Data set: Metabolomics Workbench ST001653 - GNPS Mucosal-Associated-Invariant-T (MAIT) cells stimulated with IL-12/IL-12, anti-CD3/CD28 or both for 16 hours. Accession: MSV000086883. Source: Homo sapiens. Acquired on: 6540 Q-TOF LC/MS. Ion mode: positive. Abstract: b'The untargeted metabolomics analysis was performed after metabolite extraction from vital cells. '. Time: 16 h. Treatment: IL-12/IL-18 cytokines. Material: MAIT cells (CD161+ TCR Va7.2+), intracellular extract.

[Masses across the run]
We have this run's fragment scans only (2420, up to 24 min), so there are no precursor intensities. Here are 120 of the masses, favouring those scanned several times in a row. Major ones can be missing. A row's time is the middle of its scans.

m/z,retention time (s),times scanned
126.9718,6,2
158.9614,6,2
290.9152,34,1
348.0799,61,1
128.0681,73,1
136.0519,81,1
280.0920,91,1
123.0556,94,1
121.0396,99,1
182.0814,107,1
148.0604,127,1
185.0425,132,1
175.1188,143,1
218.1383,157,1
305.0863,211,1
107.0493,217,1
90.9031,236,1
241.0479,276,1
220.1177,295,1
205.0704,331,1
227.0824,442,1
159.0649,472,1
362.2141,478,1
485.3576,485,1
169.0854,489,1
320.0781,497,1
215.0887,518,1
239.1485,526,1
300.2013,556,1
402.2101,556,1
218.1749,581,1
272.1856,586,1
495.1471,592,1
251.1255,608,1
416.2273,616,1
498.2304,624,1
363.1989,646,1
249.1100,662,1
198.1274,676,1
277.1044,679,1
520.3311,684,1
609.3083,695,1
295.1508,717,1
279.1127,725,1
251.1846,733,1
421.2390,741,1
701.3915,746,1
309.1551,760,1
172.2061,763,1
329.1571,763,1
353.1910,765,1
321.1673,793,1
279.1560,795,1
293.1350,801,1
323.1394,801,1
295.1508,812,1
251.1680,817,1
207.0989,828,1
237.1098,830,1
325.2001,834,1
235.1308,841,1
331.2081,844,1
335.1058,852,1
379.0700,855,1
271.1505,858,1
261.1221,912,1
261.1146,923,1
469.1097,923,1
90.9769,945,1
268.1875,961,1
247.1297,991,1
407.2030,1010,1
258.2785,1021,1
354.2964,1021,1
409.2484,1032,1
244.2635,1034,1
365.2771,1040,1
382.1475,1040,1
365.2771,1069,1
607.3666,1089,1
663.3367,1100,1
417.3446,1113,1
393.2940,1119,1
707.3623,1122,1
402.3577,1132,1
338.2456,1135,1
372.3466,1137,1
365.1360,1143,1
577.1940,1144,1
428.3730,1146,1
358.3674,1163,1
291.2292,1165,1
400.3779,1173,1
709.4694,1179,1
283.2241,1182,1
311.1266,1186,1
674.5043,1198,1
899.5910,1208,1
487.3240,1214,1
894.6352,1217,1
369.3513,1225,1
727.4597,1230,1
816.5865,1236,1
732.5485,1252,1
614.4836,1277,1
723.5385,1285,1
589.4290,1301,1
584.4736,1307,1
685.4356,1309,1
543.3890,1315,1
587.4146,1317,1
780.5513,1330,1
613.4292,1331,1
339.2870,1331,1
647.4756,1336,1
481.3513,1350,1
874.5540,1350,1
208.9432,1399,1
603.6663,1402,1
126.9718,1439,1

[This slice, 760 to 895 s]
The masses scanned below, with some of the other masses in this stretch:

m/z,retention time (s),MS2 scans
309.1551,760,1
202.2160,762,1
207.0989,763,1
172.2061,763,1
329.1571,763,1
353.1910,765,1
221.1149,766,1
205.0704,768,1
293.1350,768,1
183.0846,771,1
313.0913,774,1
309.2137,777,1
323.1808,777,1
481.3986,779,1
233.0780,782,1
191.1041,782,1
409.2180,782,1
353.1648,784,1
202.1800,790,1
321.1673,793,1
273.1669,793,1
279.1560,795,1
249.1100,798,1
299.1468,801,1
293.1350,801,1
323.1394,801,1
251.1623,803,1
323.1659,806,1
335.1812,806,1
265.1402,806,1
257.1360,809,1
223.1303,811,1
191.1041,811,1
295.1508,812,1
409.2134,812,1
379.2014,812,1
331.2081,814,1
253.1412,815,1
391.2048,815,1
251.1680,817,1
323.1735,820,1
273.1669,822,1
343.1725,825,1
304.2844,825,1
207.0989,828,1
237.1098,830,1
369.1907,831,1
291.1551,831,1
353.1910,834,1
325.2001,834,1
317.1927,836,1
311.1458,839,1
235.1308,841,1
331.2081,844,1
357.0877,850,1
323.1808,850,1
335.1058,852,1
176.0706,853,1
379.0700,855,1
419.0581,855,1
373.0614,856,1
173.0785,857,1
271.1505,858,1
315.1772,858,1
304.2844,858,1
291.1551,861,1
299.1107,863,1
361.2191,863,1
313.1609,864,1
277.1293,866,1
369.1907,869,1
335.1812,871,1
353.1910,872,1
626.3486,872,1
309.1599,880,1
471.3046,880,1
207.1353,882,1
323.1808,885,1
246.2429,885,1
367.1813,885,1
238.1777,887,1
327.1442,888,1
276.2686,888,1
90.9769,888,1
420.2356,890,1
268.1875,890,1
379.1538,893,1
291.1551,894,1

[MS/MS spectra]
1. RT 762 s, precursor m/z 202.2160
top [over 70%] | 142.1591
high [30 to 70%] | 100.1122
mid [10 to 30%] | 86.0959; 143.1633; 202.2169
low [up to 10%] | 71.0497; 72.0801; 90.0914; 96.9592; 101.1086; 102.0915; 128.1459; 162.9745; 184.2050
Ion C12H28NO+, likely [M+H]+ of C12H27NO; structure open. Likely class: Organonitrogen compounds.
Candidates for C12H27NO [M+H]+, with the chance of each:
  0.11 4-(dibutylamino)butan-2-ol, CCCCN(CCCC)CCC(C)O (in silico)
  0.89 none of these
Peak assignments:
  m/z 71.0497 C4H7O+
  m/z 72.0801 C4H10N+ (C8H18O lost)
  m/z 86.0959 C5H12N+ (C7H16O lost)
  m/z 90.0914 C4H12NO+ (C8H16 lost)
  m/z 100.1122 C6H14N+ (C6H14O lost)
  m/z 142.1591 C9H20N+ (C3H8O lost)
  m/z 184.2050 C12H26N+ (H2O lost)
  m/z 202.2169 precursor

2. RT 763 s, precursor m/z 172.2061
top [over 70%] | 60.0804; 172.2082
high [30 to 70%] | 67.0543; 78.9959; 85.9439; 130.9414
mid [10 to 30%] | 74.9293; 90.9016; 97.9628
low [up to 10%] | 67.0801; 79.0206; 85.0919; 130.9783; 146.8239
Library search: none. No formula scored well.

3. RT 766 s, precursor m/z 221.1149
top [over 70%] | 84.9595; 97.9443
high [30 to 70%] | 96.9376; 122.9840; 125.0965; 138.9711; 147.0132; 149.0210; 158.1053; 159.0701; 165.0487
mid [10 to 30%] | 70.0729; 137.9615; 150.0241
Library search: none. No formula scored well.

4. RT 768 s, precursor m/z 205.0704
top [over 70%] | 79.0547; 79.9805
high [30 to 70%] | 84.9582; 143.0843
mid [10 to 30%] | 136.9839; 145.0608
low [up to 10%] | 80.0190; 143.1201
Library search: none. No formula scored well.

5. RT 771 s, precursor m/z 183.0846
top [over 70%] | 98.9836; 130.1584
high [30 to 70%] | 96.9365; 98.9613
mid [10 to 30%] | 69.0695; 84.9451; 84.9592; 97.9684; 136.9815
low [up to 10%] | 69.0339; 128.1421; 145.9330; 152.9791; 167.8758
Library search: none. No formula scored well.

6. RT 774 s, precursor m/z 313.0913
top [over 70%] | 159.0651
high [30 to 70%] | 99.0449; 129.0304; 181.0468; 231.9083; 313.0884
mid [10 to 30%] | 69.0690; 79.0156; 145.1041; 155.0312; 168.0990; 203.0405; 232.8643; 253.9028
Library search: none. No formula scored well.

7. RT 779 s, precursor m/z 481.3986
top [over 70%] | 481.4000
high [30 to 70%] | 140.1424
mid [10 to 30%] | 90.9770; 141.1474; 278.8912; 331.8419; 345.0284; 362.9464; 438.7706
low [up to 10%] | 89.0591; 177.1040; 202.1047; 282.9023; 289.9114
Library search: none. No formula scored well.

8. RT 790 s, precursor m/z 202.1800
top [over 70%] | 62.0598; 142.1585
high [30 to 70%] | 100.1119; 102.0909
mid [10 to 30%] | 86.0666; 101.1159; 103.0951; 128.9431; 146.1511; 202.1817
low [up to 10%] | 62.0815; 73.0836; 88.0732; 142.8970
Ion formula C11H24NO2+; adduct and structure open.
Candidates for C11H23NO2 [M+H]+, with the chance of each:
  0.17 4-Hydroxy-1-(2-hydroxyethyl)-2,2,6,6-tetramethylpiperidine, CC1(C)CC(O)CC(C)(C)N1CCO
  0.83 none of these
Peak assignments:
  m/z 62.0598 C2H8NO+ (C9H16O lost)
  m/z 100.1119 C6H14N+ (C5H10O2 lost)
  m/z 102.0909 C5H12NO+ (C6H12O lost)
  m/z 142.1585 C9H20N+ (C2H4O2 lost)
  m/z 202.1817 precursor

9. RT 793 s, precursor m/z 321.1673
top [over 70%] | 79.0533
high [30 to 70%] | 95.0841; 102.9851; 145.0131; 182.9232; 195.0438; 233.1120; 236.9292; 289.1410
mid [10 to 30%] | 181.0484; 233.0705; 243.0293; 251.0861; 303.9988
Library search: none. No formula scored well. Losses from the precursor: CH4O to 289.1410.

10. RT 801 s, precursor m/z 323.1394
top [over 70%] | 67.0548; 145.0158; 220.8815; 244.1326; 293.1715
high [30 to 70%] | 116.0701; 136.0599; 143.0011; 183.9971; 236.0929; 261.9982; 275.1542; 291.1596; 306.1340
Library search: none. No formula scored well.

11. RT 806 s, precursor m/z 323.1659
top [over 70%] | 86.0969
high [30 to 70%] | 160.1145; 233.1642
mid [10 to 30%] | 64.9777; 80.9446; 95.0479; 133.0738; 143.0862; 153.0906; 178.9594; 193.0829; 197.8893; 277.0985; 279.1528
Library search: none. No formula scored well.

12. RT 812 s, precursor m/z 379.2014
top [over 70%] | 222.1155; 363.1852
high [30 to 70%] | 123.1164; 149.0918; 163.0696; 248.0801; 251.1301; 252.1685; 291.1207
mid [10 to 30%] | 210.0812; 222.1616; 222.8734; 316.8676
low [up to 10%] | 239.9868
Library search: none. No formula scored well.

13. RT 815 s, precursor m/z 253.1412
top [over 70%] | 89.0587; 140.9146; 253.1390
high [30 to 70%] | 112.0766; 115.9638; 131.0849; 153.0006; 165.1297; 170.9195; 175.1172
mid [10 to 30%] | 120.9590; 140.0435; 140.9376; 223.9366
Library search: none. No formula scored well.

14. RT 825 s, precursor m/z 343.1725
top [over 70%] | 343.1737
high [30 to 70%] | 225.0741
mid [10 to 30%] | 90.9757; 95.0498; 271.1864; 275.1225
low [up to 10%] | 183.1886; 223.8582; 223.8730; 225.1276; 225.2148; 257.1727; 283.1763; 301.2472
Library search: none. No formula scored well. Losses from the precursor: C3H2O3 to 257.1727.

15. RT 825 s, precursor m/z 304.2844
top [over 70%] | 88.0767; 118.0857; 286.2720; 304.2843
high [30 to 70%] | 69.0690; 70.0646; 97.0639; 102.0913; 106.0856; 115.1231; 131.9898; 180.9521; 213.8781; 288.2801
Ion C17H38NO3+, likely [M+H]+ of C17H37NO3; structure open.

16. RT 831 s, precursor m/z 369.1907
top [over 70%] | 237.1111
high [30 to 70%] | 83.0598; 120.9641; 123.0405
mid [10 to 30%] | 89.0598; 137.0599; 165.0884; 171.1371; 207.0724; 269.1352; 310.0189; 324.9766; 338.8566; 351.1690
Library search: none. No formula scored well.

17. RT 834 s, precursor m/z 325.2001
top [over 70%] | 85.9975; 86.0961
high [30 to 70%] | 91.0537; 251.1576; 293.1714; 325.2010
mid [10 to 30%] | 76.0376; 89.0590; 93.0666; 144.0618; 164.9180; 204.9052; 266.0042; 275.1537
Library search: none. No formula scored well.

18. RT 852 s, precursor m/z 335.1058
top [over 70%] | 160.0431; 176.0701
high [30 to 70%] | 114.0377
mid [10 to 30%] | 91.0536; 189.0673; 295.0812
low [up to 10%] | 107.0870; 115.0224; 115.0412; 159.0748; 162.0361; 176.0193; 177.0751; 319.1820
[M+H]+ of C16H18N2O4S; probably Penicillin G, CC1(C)SC2C(NC(=O)Cc3ccccc3)C(=O)N2C1C(=O)O or a near isomer. Likely class: Peptidomimetics.
Peak assignments:
  m/z 91.0536 C7H7+
  m/z 114.0377 C5H8NS+
  m/z 160.0431 C6H10NO2S+ (C10H9NO2 lost)
  m/z 176.0701 C10H10NO2+ (C6H9NO2S lost)

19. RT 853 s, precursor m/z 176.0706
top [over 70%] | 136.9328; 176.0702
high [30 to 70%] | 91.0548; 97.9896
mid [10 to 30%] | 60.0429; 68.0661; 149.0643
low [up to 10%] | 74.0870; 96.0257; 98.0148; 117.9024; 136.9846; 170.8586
Ion formula probably C10H10NO2+. Possibly formed in the source. Some main peaks are unassigned, so the spectrum may be mixed.

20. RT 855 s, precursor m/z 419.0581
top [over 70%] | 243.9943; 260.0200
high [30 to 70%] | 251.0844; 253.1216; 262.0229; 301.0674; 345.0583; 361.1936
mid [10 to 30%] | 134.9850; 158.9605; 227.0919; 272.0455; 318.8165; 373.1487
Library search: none. No formula scored well. Losses from the precursor: C2H2O3 to 345.0583.

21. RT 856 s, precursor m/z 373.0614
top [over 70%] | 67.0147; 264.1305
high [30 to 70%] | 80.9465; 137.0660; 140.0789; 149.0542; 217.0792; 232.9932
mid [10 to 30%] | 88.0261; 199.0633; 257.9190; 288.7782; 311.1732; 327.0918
Elutes with scan 18, and the two masses fit one molecule, C16H18N2O4S, as [M+H]+ there and [M+K]+ here. That would make the ion C16H18KN2O4S+.

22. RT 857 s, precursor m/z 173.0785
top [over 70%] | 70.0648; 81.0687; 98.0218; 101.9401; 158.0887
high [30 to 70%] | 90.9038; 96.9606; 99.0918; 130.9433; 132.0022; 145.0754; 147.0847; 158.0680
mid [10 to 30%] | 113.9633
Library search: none. No formula scored well.

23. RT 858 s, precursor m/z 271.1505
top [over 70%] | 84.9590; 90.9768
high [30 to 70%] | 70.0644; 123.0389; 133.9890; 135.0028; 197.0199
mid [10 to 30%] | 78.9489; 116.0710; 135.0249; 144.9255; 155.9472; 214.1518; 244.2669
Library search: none. No formula scored well.

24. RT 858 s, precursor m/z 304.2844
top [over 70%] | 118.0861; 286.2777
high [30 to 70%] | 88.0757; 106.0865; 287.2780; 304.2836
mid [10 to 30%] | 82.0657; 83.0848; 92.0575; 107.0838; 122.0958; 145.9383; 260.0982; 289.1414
Ion formula probably C17H38NO3+.

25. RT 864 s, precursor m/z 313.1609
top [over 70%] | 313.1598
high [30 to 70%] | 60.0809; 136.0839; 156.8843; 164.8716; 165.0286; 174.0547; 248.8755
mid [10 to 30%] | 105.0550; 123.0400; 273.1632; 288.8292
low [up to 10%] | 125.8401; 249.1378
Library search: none. No formula scored well.

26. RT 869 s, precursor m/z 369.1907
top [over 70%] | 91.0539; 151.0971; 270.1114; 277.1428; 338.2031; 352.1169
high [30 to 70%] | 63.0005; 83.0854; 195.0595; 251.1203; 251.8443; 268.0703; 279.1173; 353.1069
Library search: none. No formula scored well.

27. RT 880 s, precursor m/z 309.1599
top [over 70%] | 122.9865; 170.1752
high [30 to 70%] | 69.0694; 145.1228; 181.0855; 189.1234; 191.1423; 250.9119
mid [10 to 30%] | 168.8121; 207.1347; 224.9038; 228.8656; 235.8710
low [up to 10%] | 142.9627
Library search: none. No formula scored well.

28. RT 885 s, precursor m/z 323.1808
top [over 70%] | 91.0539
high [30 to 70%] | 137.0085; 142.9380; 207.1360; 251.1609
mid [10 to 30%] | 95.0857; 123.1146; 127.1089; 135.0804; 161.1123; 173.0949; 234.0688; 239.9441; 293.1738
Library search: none. No formula scored well.

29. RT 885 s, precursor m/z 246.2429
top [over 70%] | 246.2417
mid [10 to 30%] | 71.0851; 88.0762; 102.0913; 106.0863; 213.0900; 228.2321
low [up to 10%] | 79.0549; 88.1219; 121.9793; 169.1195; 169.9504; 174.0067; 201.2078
Ion formula C14H32NO2+; adduct and structure open.
Peak assignments:
  m/z 71.0851 C5H11+ (C9H21NO2 lost)
  m/z 79.0549 C6H7+
  m/z 228.2321 C14H30NO+ (H2O lost)
  m/z 246.2417 precursor

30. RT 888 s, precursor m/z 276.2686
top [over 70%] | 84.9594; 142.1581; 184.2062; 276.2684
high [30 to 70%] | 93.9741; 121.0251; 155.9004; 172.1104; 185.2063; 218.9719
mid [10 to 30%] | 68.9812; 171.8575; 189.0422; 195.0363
Ion formula probably C19H34N+. Some main peaks are unassigned, so the spectrum may be mixed.

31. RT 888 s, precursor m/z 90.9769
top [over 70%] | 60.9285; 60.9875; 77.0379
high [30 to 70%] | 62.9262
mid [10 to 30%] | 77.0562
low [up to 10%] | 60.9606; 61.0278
Likely salt cluster ion.

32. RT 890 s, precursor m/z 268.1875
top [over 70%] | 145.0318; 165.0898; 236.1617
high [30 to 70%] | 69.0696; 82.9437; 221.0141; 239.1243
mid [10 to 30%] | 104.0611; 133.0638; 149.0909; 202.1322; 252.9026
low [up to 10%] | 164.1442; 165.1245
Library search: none. No formula scored well. Losses from the precursor: CH4O to 236.1617.

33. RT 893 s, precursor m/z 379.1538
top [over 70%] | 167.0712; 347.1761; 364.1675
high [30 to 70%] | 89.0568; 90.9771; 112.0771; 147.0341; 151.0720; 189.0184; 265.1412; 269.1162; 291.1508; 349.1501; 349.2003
Ion formula probably C23H23O5+. Some main peaks are unassigned, so the spectrum may be mixed.

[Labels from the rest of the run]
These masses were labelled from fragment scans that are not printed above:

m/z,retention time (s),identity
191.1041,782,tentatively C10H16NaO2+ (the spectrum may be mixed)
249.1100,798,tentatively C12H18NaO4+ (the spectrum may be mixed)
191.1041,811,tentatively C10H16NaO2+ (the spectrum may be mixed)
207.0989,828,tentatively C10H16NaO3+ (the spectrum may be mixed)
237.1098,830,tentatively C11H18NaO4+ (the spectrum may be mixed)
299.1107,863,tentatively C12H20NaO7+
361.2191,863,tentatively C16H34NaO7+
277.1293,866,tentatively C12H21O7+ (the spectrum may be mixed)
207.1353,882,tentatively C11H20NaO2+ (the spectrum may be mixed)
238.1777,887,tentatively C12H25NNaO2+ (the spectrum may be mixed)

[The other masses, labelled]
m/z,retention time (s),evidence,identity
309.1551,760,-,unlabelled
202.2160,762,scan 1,probably C12H27NO [M+H]+
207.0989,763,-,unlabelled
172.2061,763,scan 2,unlabelled
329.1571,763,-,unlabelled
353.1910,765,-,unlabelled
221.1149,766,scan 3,unlabelled
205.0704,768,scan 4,unlabelled
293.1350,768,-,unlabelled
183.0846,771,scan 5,unlabelled
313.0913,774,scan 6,unlabelled
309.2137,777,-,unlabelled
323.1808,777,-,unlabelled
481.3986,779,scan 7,unlabelled
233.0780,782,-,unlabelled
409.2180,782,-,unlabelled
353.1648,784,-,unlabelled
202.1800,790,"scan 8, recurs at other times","C11H24NO2+ (perhaps background, or a peak's tail)"
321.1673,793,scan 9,unlabelled
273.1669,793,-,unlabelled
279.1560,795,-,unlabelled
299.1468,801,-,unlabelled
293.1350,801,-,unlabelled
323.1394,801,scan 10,unlabelled
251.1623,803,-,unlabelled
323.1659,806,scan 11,unlabelled
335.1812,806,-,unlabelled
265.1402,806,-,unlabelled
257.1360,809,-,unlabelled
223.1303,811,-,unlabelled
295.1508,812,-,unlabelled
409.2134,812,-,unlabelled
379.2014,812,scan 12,unlabelled
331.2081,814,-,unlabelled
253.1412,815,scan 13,unlabelled
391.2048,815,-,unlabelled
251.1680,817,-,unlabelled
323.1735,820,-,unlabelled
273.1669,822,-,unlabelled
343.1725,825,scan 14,unlabelled
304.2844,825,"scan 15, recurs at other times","probably C17H37NO3 [M+H]+ (perhaps background, or a peak's tail)"
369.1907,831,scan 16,unlabelled
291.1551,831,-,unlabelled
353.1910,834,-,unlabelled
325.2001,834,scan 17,unlabelled
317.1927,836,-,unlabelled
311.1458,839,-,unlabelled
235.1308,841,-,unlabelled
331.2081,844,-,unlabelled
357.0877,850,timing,probably [M+Na]+ of the molecule that gives 335.1058 (likely Penicillin G or an isomer)
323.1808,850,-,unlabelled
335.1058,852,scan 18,"likely Penicillin G or an isomer, C16H18N2O4S [M+H]+"
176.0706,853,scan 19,tentatively C10H10NO2+ (the spectrum may be mixed)
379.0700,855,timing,probably [M+2Na-H]+ of the molecule that gives 335.1058 (likely Penicillin G or an isomer)
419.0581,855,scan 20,unlabelled
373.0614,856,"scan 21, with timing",probably [M+K]+ of the molecule that gives 335.1058 (likely Penicillin G or an isomer)
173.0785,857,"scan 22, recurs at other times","unlabelled (perhaps background, or a peak's tail)"
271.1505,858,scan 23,unlabelled
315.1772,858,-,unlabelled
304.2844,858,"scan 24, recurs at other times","tentatively C17H38NO3+ (perhaps background, or a peak's tail)"
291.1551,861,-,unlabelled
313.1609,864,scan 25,unlabelled
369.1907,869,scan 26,unlabelled
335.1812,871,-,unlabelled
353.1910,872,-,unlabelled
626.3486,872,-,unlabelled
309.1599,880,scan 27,unlabelled
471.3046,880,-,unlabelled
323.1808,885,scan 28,unlabelled
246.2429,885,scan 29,C14H32NO2+
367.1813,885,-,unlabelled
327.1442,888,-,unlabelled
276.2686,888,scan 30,tentatively C19H34N+ (the spectrum may be mixed)
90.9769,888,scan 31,probably a salt cluster ion
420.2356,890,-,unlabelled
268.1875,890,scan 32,unlabelled
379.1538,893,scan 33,tentatively C23H23O5+ (the spectrum may be mixed)
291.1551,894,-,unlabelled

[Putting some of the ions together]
- At 852 s, 4 masses probably come from one molecule, likely Penicillin G or an isomer (C16H18N2O4S): 335.1058 [M+H]+, 357.0877 [M+Na]+, 373.0614 [M+K]+ and 379.0700 [M+2Na-H]+.